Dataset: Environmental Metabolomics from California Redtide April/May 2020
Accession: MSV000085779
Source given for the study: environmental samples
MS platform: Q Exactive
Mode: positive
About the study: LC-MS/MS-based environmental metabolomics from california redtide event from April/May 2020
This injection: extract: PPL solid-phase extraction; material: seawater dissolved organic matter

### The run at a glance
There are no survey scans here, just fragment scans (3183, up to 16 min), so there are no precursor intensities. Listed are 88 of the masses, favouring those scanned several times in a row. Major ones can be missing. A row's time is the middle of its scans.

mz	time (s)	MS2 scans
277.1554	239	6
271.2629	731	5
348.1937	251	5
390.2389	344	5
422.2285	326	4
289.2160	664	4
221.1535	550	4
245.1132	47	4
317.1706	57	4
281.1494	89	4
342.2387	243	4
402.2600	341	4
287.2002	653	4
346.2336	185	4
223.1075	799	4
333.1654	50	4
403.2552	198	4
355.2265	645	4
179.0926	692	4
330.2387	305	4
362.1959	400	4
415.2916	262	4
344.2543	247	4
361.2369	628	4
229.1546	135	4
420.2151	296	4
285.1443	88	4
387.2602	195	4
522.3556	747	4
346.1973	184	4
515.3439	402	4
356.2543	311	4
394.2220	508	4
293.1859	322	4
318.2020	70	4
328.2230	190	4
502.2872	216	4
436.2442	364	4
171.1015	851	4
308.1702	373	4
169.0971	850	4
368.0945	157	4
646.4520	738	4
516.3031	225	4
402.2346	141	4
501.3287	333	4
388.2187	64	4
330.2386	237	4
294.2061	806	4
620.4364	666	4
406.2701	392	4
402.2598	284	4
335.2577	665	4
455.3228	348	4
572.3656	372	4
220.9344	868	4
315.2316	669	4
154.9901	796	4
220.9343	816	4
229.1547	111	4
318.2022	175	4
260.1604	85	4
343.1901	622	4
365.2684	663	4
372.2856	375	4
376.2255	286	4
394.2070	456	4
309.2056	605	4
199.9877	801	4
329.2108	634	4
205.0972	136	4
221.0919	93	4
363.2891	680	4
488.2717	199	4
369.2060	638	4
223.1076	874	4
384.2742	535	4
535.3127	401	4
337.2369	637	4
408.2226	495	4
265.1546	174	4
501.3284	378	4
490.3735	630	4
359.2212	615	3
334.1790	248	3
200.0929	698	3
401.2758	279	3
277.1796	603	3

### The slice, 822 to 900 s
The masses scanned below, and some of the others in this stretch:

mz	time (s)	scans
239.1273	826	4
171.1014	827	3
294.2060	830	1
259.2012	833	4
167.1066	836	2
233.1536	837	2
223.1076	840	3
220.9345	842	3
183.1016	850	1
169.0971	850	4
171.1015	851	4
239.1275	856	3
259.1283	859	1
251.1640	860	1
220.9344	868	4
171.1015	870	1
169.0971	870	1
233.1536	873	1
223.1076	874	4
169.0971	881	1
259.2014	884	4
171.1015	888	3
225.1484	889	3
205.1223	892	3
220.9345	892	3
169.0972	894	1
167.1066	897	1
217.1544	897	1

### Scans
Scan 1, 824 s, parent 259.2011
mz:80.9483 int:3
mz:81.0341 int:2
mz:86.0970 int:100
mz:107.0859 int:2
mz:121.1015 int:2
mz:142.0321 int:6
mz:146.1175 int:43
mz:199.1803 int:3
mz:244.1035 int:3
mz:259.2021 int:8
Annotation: Ion C13H27N2O3+, likely [M+H]+ of C13H26N2O3; structure open. Class: Carboxylic acids and derivatives.
Peak formulas, by exact mass:
  86.0970 = C5H12N+
  146.1175 = C7H16NO2+
  259.2021 = precursor
Candidates for C13H26N2O3 [M+H]+, with the chance of each:
  Leu-leu-ome, COC(=O)C(CC(C)C)NC(=O)C(N)CC(C)C 0.23
  none of these 0.77

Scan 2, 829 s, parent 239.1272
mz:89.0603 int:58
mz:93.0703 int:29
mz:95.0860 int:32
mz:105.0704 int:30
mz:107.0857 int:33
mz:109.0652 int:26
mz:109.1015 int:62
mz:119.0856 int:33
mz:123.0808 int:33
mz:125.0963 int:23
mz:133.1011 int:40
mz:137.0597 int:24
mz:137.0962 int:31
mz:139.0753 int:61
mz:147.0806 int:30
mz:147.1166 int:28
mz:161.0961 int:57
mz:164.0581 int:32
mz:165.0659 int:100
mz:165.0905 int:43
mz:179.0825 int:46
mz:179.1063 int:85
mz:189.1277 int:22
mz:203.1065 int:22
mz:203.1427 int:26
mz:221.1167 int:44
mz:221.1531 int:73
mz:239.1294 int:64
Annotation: Composition C13H19O4+; not identified further.
Peak formulas, by exact mass:
  89.0603 = C4H9O2+
  93.0703 = C7H9+
  95.0860 = C7H11+
  105.0704 = C8H9+
  107.0857 = C8H11+
  109.0652 = C7H9O+
  109.1015 = C8H13+
  119.0856 = C9H11+
  123.0808 = C8H11O+
  125.0963 = C8H13O+
  133.1011 = C10H13+
  137.0597 = C8H9O2+
  137.0962 = C9H13O+
  139.0753 = C8H11O2+
  147.0806 = C10H11O+ (C3H8O3 lost)
  147.1166 = C11H15+ (C2H4O4 lost)
  161.0961 = C11H13O+ (C2H6O3 lost)
  165.0905 = C10H13O2+ (C3H6O2 lost)
  179.1063 = C11H15O2+ (C2H4O2 lost)
  203.1065 = C13H15O2+ (2 H2O lost)
  221.1167 = C13H17O3+ (H2O lost)
  239.1294 = precursor

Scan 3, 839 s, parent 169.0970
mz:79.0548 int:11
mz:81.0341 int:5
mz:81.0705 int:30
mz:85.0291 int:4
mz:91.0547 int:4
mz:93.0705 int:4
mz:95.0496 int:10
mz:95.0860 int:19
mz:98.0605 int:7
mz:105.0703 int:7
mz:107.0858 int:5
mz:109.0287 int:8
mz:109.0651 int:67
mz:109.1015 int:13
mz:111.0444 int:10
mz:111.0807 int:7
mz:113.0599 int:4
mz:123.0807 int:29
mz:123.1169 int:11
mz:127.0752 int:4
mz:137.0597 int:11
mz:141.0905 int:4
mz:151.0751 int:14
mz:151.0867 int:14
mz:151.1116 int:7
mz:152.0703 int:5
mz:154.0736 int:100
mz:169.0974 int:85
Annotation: Ion C8H13N2O2+, likely [M+H]+ of C8H12N2O2; structure open.
Peak formulas, by exact mass:
  79.0548 = C6H7+ (C2H6N2O2 lost)
  81.0341 = C5H5O+ (C3H8N2O lost)
  81.0705 = C6H9+ (C2H4N2O2 lost)
  91.0547 = C7H7+ (CH6N2O2 lost)
  93.0705 = C7H9+ (CH4N2O2 lost)
  95.0496 = C6H7O+ (C2H6N2O lost)
  95.0860 = C7H11+ (CH2N2O2 lost)
  98.0605 = C5H8NO+ (C3H5NO lost)
  109.0287 = C6H5O2+ (C2H8N2 lost)
  109.0651 = C7H9O+ (CH4N2O lost)
  111.0444 = C6H7O2+ (C2H6N2 lost)
  111.0807 = C7H11O+ (CH2N2O lost)
  113.0599 = C6H9O2+ (C2H4N2 lost)
  151.0867 = C8H11N2O+ (H2O lost)
  152.0703 = C8H10NO2+ (NH3 lost)
  154.0736 = C7H10N2O2+•
  169.0974 = precursor

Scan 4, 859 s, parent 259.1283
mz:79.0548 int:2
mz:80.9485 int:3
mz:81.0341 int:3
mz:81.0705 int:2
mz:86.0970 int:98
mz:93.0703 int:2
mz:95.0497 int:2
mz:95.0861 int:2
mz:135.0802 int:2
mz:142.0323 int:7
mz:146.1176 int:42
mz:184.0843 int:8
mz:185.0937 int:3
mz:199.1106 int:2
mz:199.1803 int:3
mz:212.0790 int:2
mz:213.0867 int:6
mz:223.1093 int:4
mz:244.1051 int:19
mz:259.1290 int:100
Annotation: Ion formula probably C11H19N2O5+. Another ion of the same compound would help confirm this.
Peak formulas, by exact mass:
  86.0970 = C5H12N+
  146.1176 = C7H16NO2+
  213.0867 = C9H13N2O4+ (C2H6O lost)
  244.1051 = C10H16N2O5+•
  259.1290 = precursor

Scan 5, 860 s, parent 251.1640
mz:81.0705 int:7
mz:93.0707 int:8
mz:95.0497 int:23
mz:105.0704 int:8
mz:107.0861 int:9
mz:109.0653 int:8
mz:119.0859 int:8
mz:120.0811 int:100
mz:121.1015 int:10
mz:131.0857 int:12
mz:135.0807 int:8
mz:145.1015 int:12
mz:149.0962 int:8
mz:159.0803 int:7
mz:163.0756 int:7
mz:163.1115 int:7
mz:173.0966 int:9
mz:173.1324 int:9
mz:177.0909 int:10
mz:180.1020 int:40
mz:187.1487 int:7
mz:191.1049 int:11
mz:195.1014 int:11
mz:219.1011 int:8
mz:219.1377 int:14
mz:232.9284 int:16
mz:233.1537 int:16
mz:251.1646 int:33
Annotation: Precursor loses H2O to 233.1537, CH4O to 219.1377, C4H8 to 195.1014. Small ions: 173.1324 C13H17+, 163.1115 C11H15O+, 149.0962 C10H13O+, 145.1015 C11H13+, 135.0807 C9H11O+, 131.0857 C10H11+, 121.1015 C9H13+, 119.0859 C9H11+, 109.0653 C7H9O+, 107.0861 C8H11+, 105.0704 C8H9+, 95.0497 C6H7O+.

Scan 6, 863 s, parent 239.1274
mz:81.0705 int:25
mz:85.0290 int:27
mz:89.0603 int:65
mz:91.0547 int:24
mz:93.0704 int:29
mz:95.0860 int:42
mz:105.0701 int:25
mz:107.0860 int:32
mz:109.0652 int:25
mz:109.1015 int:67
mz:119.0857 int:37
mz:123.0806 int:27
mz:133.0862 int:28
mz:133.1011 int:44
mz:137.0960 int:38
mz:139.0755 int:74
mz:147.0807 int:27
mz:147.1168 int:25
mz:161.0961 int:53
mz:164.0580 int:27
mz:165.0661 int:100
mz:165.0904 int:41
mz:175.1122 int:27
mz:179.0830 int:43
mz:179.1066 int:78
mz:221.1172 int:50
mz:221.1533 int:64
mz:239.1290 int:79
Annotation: Composition C13H19O4+; not identified further.
Peak formulas, by exact mass:
  81.0705 = C6H9+
  85.0290 = C4H5O2+
  89.0603 = C4H9O2+
  91.0547 = C7H7+
  93.0704 = C7H9+
  95.0860 = C7H11+
  105.0701 = C8H9+
  107.0860 = C8H11+
  109.0652 = C7H9O+
  109.1015 = C8H13+
  119.0857 = C9H11+
  123.0806 = C8H11O+
  133.0862 = C6H13O3+
  133.1011 = C10H13+
  137.0960 = C9H13O+
  139.0755 = C8H11O2+
  147.0807 = C10H11O+ (C3H8O3 lost)
  147.1168 = C11H15+ (C2H4O4 lost)
  161.0961 = C11H13O+ (C2H6O3 lost)
  165.0904 = C10H13O2+ (C3H6O2 lost)
  175.1122 = C12H15O+ (CH2O2 + H2O lost)
  179.1066 = C11H15O2+ (C2H4O2 lost)
  221.1172 = C13H17O3+ (H2O lost)
  239.1290 = precursor

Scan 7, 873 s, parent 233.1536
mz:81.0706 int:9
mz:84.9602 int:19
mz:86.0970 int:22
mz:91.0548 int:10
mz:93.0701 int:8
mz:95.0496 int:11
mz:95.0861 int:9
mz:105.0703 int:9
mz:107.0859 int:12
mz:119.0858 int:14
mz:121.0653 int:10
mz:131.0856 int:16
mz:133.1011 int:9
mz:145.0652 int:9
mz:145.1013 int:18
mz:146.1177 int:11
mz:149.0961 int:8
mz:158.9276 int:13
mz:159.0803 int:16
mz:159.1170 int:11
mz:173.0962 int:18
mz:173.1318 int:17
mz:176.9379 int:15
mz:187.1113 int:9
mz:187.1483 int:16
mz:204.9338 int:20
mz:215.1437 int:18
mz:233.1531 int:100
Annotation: Precursor loses H2O to 215.1437, CH2O2 to 187.1483, C2H6O to 187.1113, C2H4O2 to 173.1318. Small ions: 159.1170 C12H15+, 159.0803 C11H11O+, 149.0961 C10H13O+, 145.1013 C11H13+, 133.1011 C10H13+, 131.0856 C10H11+, 121.0653 C8H9O+, 119.0858 C9H11+, 107.0859 C8H11+, 105.0703 C8H9+, 95.0861 C7H11+, 95.0496 C6H7O+, 93.0701 C7H9+, 86.0970 C5H12N+.

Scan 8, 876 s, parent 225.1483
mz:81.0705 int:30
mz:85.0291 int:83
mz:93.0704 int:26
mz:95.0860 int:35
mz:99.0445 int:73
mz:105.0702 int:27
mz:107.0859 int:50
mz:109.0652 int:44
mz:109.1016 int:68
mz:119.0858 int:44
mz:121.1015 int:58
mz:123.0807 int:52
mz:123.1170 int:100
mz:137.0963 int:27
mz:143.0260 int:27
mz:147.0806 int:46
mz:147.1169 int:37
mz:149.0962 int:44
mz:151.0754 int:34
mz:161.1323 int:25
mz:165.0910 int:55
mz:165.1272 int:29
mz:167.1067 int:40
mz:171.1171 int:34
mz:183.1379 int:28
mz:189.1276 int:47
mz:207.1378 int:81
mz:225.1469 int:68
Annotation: Precursor loses H2O to 207.1378, 2 H2O to 189.1276, 3 H2O to 171.1171, C2H4O2 to 165.1272. Small ions: 165.1272 C11H17O+, 161.1323 C12H17+, 149.0962 C10H13O+, 147.1169 C11H15+, 137.0963 C9H13O+, 123.1170 C9H15+, 123.0807 C8H11O+, 121.1015 C9H13+, 119.0858 C9H11+, 109.1016 C8H13+, 109.0652 C7H9O+, 107.0859 C8H11+, 105.0702 C8H9+, 99.0445 C5H7O2+, 95.0860 C7H11+, 93.0704 C7H9+.

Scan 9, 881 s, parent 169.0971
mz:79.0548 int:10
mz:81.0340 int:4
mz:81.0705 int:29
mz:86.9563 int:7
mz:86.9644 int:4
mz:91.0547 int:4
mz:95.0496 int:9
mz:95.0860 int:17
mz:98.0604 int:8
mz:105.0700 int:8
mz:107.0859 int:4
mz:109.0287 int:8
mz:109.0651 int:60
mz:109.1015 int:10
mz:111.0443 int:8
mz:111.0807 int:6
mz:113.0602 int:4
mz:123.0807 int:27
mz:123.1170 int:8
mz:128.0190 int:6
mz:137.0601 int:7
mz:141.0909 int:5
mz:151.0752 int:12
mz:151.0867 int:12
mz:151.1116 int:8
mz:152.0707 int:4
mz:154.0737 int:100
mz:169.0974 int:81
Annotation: Ion C8H13N2O2+, likely [M+H]+ of C8H12N2O2; structure open.
Peak formulas, by exact mass:
  79.0548 = C6H7+ (C2H6N2O2 lost)
  81.0705 = C6H9+ (C2H4N2O2 lost)
  95.0496 = C6H7O+ (C2H6N2O lost)
  95.0860 = C7H11+ (CH2N2O2 lost)
  98.0604 = C5H8NO+ (C3H5NO lost)
  109.0287 = C6H5O2+ (C2H8N2 lost)
  109.0651 = C7H9O+ (CH4N2O lost)
  111.0443 = C6H7O2+ (C2H6N2 lost)
  111.0807 = C7H11O+ (CH2N2O lost)
  113.0602 = C6H9O2+ (C2H4N2 lost)
  151.0867 = C8H11N2O+ (H2O lost)
  152.0707 = C8H10NO2+ (NH3 lost)
  154.0737 = C7H10N2O2+•
  169.0974 = precursor

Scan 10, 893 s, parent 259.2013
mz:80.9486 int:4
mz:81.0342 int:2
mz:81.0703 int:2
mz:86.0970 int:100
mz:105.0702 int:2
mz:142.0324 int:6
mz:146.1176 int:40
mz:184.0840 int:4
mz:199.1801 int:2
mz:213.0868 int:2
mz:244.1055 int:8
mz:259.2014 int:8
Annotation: Ion C13H27N2O3+, likely [M+H]+ of C13H26N2O3; structure open. Class: Carboxylic acids and derivatives.
Peak formulas, by exact mass:
  86.0970 = C5H12N+
  146.1176 = C7H16NO2+
  259.2014 = precursor
Candidates for C13H26N2O3 [M+H]+, with the chance of each:
  Leu-leu-ome, COC(=O)C(CC(C)C)NC(=O)C(N)CC(C)C 0.23
  none of these 0.77

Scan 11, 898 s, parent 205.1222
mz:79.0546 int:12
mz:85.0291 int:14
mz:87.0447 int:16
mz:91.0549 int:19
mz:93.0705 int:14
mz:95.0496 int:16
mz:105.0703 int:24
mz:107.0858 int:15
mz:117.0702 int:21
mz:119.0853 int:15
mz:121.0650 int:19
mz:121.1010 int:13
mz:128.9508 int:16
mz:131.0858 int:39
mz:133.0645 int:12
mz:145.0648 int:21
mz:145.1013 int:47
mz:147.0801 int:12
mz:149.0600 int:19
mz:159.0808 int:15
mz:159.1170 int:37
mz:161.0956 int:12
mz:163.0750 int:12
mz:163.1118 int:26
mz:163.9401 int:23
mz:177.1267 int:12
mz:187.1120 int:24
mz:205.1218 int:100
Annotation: Precursor loses H2O to 187.1120, C2H2O to 163.1118, CH2O2 to 159.1170, C2H4O2 to 145.1013. Formula candidates: C13H17O2+, score 0.90. If C13H17O2+: peaks explained: 187.1120 C13H15O+, 177.1267 C12H17O+, 163.1118 C11H15O+, 163.0750 C10H11O2+, 161.0956 C11H13O+, 159.1170 C12H15+, 159.0808 C11H11O+, 149.0600 C9H9O2+, 147.0801 C10H11O+, 145.1013 C11H13+, 145.0648 C10H9O+, 133.0645 C9H9O+, 131.0858 C10H11+, 121.1010 C9H13+, 121.0650 C8H9O+, 119.0853 C9H11+, 117.0702 C9H9+, 107.0858 C8H11+, 105.0703 C8H9+, 95.0496 C6H7O+, 93.0705 C7H9+, 91.0549 C7H7+, 87.0447 C4H7O2+, 85.0291 C4H5O2+, 79.0546 C6H7+.

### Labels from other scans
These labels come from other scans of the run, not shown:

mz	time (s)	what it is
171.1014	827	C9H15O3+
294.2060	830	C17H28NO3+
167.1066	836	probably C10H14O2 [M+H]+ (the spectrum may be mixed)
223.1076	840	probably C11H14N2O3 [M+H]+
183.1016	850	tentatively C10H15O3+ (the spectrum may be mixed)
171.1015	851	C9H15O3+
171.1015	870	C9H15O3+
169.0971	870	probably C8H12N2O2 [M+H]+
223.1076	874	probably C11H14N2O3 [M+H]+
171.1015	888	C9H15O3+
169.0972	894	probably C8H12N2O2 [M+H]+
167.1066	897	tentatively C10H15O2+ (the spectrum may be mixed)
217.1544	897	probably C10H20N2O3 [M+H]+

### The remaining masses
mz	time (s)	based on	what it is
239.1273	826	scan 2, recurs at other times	C13H19O4+ (perhaps background, or a peak's tail)
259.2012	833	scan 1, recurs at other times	probably C13H26N2O3 [M+H]+ (perhaps background, or a peak's tail)
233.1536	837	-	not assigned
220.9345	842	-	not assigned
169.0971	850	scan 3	probably C8H12N2O2 [M+H]+
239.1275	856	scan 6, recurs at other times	C13H19O4+ (perhaps background, or a peak's tail)
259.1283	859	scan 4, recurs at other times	tentatively C11H19N2O5+ (perhaps background, or a peak's tail)
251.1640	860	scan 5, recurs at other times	not assigned (perhaps background, or a peak's tail)
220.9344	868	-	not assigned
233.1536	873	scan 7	not assigned
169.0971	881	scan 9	probably C8H12N2O2 [M+H]+
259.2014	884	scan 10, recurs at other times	probably C13H26N2O3 [M+H]+ (perhaps background, or a peak's tail)
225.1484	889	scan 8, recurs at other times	not assigned (perhaps background, or a peak's tail)
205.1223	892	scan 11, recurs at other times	not assigned (perhaps background, or a peak's tail)
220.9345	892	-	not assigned